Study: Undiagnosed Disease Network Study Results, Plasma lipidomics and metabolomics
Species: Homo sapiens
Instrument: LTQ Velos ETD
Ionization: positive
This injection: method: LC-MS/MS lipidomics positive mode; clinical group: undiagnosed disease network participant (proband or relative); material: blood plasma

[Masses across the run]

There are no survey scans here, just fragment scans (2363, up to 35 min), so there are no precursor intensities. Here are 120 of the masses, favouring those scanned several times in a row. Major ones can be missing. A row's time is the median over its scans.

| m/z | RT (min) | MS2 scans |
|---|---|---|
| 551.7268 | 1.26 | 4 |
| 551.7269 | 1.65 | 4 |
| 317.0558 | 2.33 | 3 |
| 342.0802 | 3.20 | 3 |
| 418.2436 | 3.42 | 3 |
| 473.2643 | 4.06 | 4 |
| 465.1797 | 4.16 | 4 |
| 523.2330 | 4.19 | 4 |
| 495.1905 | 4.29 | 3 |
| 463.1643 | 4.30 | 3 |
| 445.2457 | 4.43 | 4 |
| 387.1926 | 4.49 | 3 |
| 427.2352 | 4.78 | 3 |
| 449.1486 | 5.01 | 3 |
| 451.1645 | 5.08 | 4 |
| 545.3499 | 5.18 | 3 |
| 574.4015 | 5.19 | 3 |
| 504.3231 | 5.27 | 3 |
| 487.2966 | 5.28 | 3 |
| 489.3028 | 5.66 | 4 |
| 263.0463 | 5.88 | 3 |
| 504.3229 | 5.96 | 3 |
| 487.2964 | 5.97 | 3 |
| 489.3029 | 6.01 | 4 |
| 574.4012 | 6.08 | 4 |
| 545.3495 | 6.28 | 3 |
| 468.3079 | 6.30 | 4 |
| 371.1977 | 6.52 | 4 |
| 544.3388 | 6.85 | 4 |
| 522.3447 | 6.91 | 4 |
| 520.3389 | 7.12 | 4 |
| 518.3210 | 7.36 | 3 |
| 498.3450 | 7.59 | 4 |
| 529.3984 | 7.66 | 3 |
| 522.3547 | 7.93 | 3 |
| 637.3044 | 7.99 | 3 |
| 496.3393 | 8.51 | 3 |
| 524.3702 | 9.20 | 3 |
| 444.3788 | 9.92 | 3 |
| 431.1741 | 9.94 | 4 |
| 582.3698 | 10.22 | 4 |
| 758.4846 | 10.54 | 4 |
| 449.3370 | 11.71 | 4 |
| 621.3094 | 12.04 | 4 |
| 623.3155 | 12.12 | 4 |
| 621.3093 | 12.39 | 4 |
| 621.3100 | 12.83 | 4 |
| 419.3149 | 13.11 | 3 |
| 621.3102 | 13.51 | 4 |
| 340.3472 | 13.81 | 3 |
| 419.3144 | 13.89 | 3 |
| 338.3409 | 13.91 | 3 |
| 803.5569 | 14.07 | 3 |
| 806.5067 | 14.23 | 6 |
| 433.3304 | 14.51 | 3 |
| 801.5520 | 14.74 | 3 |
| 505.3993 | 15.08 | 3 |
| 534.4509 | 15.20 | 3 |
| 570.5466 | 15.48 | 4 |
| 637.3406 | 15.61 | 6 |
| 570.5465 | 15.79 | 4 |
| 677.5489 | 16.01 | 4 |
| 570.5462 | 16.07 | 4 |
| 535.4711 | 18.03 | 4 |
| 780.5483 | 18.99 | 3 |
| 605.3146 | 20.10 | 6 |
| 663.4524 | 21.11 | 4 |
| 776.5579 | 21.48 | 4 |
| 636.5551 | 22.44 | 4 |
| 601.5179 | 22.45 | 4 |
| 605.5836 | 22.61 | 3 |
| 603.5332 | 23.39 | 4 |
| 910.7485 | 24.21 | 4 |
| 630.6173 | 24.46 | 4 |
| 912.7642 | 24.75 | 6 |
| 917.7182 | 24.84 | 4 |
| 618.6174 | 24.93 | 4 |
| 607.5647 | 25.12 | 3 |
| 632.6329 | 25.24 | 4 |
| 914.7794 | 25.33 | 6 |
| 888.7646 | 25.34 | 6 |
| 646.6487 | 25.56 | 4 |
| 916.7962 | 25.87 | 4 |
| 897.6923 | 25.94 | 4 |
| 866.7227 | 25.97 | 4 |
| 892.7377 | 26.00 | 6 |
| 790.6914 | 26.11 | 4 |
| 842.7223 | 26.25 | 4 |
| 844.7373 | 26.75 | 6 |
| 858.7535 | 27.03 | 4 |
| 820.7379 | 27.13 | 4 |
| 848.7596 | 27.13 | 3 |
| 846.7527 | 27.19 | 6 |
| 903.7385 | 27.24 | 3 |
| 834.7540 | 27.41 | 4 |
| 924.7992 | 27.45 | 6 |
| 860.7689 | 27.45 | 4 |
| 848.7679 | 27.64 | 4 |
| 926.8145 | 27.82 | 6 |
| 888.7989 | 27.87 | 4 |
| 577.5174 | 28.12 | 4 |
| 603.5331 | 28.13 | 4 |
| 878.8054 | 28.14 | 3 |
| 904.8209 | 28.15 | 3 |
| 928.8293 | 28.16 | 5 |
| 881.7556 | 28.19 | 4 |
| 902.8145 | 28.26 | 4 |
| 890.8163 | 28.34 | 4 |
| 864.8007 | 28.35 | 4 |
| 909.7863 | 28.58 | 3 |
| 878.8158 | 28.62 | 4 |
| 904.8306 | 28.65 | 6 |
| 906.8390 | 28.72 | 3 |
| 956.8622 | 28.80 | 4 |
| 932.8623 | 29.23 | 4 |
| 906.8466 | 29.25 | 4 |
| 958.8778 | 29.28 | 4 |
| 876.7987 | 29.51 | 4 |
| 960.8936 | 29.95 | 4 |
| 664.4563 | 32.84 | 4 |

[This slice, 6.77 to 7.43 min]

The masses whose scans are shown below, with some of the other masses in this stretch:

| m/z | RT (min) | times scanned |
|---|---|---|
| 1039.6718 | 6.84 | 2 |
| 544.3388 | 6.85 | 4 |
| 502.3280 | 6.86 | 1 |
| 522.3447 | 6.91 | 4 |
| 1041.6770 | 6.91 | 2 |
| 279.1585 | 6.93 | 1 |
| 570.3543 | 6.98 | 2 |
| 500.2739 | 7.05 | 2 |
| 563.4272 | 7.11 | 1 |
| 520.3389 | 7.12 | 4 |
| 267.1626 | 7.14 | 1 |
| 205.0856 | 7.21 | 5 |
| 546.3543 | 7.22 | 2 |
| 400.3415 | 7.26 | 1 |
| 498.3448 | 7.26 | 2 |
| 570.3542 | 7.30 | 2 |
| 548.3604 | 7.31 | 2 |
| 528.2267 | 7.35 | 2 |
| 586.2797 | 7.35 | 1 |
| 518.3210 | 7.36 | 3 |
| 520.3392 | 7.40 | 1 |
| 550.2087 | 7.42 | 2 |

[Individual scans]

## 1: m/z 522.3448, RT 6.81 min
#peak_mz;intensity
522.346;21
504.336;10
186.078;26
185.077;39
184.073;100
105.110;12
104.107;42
Tentatively the lipid LPC 18:2 (C26H50NO7P, [M+H]+). What was isolated is the M+2 isotope of that ion.

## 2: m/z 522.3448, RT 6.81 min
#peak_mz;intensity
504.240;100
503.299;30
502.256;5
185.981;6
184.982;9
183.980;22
Tentative composition C26H51NO7P+. What was isolated is the M+2 isotope of that ion.

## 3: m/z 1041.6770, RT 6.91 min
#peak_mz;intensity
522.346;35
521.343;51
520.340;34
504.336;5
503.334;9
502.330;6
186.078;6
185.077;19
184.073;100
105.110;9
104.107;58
Tentative composition C52H101N2O14P2+. What was isolated is the M+2 isotope of that ion.

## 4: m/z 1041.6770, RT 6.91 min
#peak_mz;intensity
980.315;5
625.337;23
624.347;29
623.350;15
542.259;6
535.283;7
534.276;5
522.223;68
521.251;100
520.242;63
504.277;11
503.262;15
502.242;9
Tentative composition C52H101N2O14P2+. What was isolated is the M+2 isotope of that ion.

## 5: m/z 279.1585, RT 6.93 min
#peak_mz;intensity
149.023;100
Tentatively Dibutyl phthalate, CCCCOC(=O)c1ccccc1C(=O)OCCCC or a related isomer (C16H22O4, [M+H]+). Likely class: Benzene and substituted derivatives.
Fragment ions:
149.023: C8H5O3+

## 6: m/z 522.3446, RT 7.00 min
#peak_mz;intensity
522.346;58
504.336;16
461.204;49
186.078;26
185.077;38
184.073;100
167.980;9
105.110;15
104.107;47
Precursor loses H2O to 504.336. By mass alone: 104.107 C5H14NO+. Often a marker: 104.107 (choline); isomers are possible. No confident formula. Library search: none.

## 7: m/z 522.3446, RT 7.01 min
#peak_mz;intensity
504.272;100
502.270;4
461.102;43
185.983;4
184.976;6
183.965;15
Tentative composition C26H51NO7P+. What was isolated is the M+2 isotope of that ion.

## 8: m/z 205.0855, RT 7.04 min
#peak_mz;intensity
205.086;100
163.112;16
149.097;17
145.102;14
Ion formula C12H13O3+; adduct and structure open. This scan alone may not settle the call.

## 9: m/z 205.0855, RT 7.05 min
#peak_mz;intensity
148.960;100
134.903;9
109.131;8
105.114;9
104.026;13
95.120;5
Tentative composition C12H13O3+. This scan alone may not settle the call. Some main peaks are unassigned, so the spectrum may be mixed.

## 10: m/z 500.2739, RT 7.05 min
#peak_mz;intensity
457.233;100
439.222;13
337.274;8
Tentatively the lipid LPE 18:2 (C23H44NO7P, [M+Na]+).
Fragment ions:
457.233: C21H39NaO7P+ (C2H5N lost)
439.222: C21H37NaO6P+ (C2H7NO lost)
337.274: C21H37O3+

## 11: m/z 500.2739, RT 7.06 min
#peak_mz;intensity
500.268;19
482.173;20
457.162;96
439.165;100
Ion formula C23H44NNaO7P+; adduct and structure open. This scan alone may not settle the call. Some main peaks are unassigned, so the spectrum may be mixed.

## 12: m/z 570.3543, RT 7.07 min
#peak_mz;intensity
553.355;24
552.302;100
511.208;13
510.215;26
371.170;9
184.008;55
Tentative composition C30H53NO7P+. This scan alone may not settle the call. Some main peaks are unassigned, so the spectrum may be mixed.

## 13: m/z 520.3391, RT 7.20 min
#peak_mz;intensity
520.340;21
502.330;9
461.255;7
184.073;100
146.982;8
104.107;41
Ion C26H51NO7P+, likely [M+H]+ of C26H50NO7P; structure open. Likely class: Glycerophospholipids.
Fragment ions:
520.340: C26H51NO7P+ precursor
502.330: C26H49NO6P+ (H2O lost)
184.073: C5H15NO4P+
104.107: C5H14NO+

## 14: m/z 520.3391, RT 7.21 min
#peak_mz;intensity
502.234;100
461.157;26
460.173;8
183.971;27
Ion formula C26H51NO7P+; adduct and structure open. This scan alone may not settle the call. Some main peaks are unassigned, so the spectrum may be mixed.

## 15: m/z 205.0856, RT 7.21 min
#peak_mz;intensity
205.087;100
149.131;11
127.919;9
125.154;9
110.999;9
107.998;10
Tentative composition C12H13O3+.

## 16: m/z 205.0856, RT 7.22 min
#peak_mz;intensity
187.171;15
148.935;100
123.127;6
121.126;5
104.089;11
Tentative composition C12H13O3+. This scan alone may not settle the call. Some main peaks are unassigned, so the spectrum may be mixed.

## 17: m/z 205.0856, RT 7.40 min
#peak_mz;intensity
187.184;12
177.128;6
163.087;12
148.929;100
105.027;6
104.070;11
Tentative composition C12H13O3+. This scan alone may not settle the call. Some main peaks are unassigned, so the spectrum may be mixed.

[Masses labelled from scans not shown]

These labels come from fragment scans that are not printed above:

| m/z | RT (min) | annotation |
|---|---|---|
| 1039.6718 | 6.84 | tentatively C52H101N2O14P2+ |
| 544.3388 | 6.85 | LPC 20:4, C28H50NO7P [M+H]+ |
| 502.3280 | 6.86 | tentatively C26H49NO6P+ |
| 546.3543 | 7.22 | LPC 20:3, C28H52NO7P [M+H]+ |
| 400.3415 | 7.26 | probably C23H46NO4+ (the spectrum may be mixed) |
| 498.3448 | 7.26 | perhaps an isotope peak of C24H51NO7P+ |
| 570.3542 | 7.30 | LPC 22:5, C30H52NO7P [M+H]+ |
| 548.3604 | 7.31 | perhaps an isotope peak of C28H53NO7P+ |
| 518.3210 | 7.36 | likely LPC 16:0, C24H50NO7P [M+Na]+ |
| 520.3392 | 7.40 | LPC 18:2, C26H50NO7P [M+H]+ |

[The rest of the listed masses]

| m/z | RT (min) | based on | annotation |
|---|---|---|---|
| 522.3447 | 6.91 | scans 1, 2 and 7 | perhaps an isotope peak of C26H51NO7P+ |
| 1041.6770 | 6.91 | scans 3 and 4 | perhaps an isotope peak of C52H101N2O14P2+ |
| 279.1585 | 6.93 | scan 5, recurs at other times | tentatively Dibutyl phthalate or an isomer, C16H22O4 [M+H]+, usually a lab contaminant (perhaps background, or a peak's tail) |
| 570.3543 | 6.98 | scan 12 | tentatively C30H53NO7P+ (the spectrum may be mixed) |
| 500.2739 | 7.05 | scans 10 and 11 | tentatively LPE 18:2, C23H44NO7P [M+Na]+ |
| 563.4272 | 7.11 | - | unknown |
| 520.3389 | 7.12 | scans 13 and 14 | probably C26H50NO7P [M+H]+ |
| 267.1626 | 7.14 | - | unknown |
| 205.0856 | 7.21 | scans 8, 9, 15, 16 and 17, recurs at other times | probably C12H13O3+ (perhaps background, or a peak's tail) |
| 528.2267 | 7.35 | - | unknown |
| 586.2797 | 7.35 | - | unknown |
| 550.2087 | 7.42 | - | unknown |